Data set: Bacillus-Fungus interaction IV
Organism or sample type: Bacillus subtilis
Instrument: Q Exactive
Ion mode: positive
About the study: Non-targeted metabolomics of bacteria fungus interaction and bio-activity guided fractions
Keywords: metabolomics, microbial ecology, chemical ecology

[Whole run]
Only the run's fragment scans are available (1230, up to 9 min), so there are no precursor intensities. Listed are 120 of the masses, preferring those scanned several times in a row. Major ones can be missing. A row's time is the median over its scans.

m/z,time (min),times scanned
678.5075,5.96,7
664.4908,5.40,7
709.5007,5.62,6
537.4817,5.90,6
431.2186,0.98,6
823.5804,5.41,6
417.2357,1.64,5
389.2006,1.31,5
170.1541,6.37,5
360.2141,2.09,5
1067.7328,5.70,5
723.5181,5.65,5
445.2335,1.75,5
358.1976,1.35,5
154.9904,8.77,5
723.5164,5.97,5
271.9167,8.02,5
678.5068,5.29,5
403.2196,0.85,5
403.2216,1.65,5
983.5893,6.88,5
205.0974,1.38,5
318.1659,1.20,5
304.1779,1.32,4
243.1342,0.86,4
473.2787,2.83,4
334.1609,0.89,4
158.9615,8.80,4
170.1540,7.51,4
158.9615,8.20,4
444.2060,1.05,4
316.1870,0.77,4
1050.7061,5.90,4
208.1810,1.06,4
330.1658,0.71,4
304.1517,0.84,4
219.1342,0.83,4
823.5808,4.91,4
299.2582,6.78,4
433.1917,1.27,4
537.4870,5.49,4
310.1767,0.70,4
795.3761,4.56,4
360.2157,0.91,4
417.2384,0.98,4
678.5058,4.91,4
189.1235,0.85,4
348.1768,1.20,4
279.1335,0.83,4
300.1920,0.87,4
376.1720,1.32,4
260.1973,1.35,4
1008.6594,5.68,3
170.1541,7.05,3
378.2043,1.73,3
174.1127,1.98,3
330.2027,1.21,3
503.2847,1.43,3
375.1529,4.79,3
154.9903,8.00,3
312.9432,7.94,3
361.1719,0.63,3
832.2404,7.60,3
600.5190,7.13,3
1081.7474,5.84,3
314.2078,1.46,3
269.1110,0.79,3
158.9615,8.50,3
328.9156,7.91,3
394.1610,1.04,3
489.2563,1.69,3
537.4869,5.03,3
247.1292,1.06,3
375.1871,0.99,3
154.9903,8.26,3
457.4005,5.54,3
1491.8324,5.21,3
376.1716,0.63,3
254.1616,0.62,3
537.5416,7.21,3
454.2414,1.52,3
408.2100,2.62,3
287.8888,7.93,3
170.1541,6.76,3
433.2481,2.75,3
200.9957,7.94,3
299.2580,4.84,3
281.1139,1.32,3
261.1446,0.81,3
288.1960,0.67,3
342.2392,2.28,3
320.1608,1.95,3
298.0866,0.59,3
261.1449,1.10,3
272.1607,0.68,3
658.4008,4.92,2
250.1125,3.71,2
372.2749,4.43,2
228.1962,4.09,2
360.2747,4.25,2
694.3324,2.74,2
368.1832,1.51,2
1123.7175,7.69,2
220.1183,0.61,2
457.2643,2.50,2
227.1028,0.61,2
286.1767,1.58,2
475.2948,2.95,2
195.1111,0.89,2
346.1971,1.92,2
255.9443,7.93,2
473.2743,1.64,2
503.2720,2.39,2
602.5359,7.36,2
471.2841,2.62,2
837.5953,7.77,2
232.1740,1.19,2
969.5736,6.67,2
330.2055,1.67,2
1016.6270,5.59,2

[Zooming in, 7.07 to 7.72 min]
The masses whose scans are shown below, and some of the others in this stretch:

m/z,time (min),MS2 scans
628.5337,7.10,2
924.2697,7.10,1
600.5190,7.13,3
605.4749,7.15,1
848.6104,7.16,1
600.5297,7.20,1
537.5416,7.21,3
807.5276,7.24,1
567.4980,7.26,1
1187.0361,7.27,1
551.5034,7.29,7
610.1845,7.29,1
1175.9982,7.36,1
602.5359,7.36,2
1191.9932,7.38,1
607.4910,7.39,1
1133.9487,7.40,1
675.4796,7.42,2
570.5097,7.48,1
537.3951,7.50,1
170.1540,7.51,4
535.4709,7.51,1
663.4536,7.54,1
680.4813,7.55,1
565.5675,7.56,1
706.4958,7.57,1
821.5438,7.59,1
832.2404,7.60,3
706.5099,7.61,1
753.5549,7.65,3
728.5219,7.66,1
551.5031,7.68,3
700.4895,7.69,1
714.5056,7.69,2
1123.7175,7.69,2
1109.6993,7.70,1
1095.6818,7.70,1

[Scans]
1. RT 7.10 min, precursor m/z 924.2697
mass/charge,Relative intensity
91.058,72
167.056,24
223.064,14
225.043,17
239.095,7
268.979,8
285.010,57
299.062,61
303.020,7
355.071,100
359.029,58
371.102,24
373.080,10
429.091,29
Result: Reads as siloxane background ion. Confidence 0.95.

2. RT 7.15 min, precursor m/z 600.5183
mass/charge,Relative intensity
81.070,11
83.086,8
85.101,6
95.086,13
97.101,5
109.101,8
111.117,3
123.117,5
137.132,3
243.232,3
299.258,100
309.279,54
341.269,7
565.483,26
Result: The ion is C35H70NO6+. Confidence 1.00. Likely class: Glycerolipids.
Peak assignments:
565.483: C35H65O5+ loss of H2O + NH3
341.269: C20H37O4+
309.279: C20H37O2+
299.258: C18H35O3+
123.117: C9H15+
109.101: C8H13+
97.101: C7H13+
95.086: C7H11+
85.101: C6H13+
83.086: C6H11+
81.070: C6H9+

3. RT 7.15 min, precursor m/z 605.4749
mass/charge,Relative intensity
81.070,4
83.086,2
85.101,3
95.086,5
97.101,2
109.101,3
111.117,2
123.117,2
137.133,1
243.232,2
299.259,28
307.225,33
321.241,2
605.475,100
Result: Ion formula probably C35H66NaO6+.
Peak assignments:
605.475: precursor
321.241: C18H34NaO3+
307.225: C17H32NaO3+
299.259: C18H35O3+
243.232: C15H31O2+
137.133: C10H17+
123.117: C9H15+
111.117: C8H15+
109.101: C8H13+
97.101: C7H13+
95.086: C7H11+
85.101: C6H13+
83.086: C6H11+
81.070: C6H9+

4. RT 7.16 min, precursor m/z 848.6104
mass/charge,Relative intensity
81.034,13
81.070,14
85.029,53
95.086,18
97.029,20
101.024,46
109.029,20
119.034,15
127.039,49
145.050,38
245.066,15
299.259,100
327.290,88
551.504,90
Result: Small ions: 145.050 C6H9O4+, 127.039 C6H7O3+, 109.029 C6H5O2+, 101.024 C4H5O3+, 97.029 C5H5O2+, 95.086 C7H11+, 85.029 C4H5O2+, 81.070 C6H9+, 81.034 C5H5O+. No formula scored well. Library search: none.

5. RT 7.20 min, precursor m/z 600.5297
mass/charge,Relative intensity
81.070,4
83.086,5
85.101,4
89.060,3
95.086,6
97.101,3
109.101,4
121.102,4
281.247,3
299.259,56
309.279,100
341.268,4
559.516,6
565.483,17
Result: Small ions: 95.086 C7H11+. Tentative formulas, best first: C34H70N3O5+, score 0.08. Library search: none.

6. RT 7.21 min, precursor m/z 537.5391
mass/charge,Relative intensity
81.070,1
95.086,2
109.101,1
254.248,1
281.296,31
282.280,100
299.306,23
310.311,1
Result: Likely N-[2-(hexadecanoylamino)ethyl]hexadecanamide, CCCCCCCCCCCCCCCC(=O)NCCNC(=O)CCCCCCCCCCCCCCC or a close isomer (C34H68N2O2, [M+H]+). Confidence 0.73. Likely class: Fatty Acyls.
Peak assignments:
299.306: C18H39N2O+
282.280: C18H36NO+
281.296: C18H37N2+

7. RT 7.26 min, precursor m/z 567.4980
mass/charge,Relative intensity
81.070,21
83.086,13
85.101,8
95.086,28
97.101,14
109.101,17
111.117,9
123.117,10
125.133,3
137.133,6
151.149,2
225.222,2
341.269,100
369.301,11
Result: Level 4: C35H67O5+.
Peak assignments:
369.301: C22H41O4+
341.269: C20H37O4+
137.133: C10H17+
123.117: C9H15+
111.117: C8H15+
109.101: C8H13+
97.101: C7H13+
95.086: C7H11+
85.101: C6H13+
83.086: C6H11+
81.070: C6H9+

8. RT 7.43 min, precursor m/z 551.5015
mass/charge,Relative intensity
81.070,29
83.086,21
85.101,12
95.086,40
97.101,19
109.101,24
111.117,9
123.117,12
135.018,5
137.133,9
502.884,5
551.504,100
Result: Ion formula probably C35H67O4+. Confidence 0.70. Likely class: Glycerolipids.
Peak assignments:
551.504: precursor
137.133: C10H17+
123.117: C9H15+
111.117: C8H15+
109.101: C8H13+
97.101: C7H13+
95.086: C7H11+
85.101: C6H13+
83.086: C6H11+
81.070: C6H9+

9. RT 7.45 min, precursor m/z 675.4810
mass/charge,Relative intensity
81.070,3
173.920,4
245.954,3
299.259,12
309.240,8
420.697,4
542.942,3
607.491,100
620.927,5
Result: Tentative formulas, best first: C38H68NaO8+, score 0.61. If right, neutral C38H68O8, [M+Na]+. Assuming C38H68NaO8+: fragment formulas: 309.240 C17H34NaO3+, 299.259 C18H35O3+. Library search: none.

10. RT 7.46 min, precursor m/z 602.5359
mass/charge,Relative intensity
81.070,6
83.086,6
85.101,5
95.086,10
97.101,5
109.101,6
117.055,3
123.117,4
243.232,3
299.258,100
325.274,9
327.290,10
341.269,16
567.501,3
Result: Ion formula probably C35H72NO6+.
Peak assignments:
327.290: C20H39O3+
325.274: C20H37O3+
299.258: C18H35O3+
109.101: C8H13+
97.101: C7H13+
95.086: C7H11+
85.101: C6H13+
83.086: C6H11+
81.070: C6H9+

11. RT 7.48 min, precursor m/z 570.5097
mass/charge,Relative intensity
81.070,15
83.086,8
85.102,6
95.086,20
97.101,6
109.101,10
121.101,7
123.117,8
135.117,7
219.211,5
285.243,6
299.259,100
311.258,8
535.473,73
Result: Lipid: DG 15:0_16:1 (C34H64O5, [M+NH4]+).
Peak assignments:
535.473: C34H63O4+ loss of H2O + NH3
311.258: C19H35O3+
299.259: C18H35O3+
285.243: C17H33O3+
219.211: C16H27+
135.117: C10H15+
123.117: C9H15+
121.101: C9H13+
109.101: C8H13+
97.101: C7H13+
95.086: C7H11+
85.102: C6H13+
83.086: C6H11+
81.070: C6H9+

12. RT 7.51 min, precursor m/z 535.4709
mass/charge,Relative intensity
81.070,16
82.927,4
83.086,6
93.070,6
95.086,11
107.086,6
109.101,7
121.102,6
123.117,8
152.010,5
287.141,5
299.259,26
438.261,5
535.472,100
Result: Appears at about the same time as scan 11, and together they fit one molecule, C34H64O5, as [M+NH4]+ there and [M+H-H2O]+ here. From this scan alone: Small ions: 123.117 C9H15+, 121.102 C9H13+, 109.101 C8H13+, 107.086 C8H11+, 95.086 C7H11+, 93.070 C7H9+, 83.086 C6H11+, 81.070 C6H9+. Tentative formulas, best first: C34H63O4+, score 0.48. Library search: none.

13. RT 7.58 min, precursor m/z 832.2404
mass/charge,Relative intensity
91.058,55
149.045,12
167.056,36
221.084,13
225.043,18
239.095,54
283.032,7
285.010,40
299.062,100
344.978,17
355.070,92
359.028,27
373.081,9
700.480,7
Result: Reads as siloxane background ion. Confidence 0.95.

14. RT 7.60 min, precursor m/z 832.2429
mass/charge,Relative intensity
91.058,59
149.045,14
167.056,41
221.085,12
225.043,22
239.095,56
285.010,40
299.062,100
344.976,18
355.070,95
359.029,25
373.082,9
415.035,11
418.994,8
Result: Reads as siloxane background ion. Confidence 0.95.

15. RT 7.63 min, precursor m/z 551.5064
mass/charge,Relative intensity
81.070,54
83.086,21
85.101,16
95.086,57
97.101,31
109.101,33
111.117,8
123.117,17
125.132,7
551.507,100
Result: Ion formula probably C35H67O4+. Confidence 0.70. Likely class: Glycerolipids.
Peak assignments:
551.507: precursor
125.132: C9H17+
123.117: C9H15+
111.117: C8H15+
109.101: C8H13+
97.101: C7H13+
95.086: C7H11+
85.101: C6H13+
83.086: C6H11+
81.070: C6H9+

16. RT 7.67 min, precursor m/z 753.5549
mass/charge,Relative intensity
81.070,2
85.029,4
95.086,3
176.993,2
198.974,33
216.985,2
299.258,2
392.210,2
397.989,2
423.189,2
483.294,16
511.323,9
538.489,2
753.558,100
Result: Small ions: 95.086 C7H11+, 85.029 C4H5O2+, 81.070 C6H9+. No formula scored well. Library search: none.

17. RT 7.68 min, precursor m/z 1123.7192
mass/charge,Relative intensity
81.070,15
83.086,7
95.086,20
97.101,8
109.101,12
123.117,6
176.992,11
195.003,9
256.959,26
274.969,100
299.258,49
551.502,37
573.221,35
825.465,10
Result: Small ions: 123.117 C9H15+, 109.101 C8H13+, 97.101 C7H13+, 95.086 C7H11+, 83.086 C6H11+, 81.070 C6H9+. No formula scored well. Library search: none.

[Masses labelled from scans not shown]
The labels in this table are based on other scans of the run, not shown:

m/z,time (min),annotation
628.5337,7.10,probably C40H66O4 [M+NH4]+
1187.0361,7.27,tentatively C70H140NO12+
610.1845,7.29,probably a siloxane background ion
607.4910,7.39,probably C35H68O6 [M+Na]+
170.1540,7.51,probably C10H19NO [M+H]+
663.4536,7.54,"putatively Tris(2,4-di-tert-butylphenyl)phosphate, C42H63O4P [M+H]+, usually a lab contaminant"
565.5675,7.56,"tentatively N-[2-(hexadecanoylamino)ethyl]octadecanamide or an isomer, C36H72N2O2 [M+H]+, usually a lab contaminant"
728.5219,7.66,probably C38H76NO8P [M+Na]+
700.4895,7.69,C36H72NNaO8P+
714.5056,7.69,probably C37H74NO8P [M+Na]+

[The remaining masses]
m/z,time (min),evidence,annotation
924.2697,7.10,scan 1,probably a siloxane background ion
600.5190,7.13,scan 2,C35H70NO6+
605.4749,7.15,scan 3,tentatively C35H66NaO6+
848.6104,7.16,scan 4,unknown
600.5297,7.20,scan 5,unknown
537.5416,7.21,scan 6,"likely N-[2-(hexadecanoylamino)ethyl]hexadecanamide or an isomer, C34H68N2O2 [M+H]+, usually a lab contaminant"
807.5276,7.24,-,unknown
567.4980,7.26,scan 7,C35H67O5+
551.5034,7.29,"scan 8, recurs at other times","tentatively C35H67O4+ (perhaps background, or a peak's tail)"
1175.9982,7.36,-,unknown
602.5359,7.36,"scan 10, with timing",probably [M+NH4]+ of the molecule that gives 607.4910 (C35H68O6)
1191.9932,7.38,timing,probably [2M+Na]+ of the molecule that gives 607.4910 (C35H68O6)
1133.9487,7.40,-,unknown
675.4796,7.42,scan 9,unknown
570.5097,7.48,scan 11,"DG 15:0_16:1, C34H64O5 [M+NH4]+"
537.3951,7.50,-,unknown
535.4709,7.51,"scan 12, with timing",probably [M+H-H2O]+ of the molecule that gives 570.5097 (DG 15:0_16:1)
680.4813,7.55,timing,"probably [M+NH4]+ of the molecule that gives 663.4536 (putatively Tris(2,4-di-tert-butylphenyl)phosphate), usually a lab contaminant"
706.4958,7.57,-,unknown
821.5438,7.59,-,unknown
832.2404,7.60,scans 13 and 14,probably a siloxane background ion
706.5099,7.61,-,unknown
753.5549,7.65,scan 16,unknown
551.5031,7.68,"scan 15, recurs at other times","tentatively C35H67O4+ (perhaps background, or a peak's tail)"
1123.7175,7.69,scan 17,unknown
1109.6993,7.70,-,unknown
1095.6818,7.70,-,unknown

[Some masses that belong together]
- At 7.39 min, 3 masses probably come from one molecule, C35H68O6: 607.4910 [M+Na]+, 602.5359 [M+NH4]+ and 1191.9932 [2M+Na]+.
- At 7.48 min, 2 masses probably come from one molecule, DG 15:0_16:1 (C34H64O5): 570.5097 [M+NH4]+ and 535.4709 [M+H-H2O]+.
- At 7.54 min, 2 masses probably come from one molecule, putatively Tris(2,4-di-tert-butylphenyl)phosphate (C42H63O4P), usually a lab contaminant: 663.4536 [M+H]+ and 680.4813 [M+NH4]+.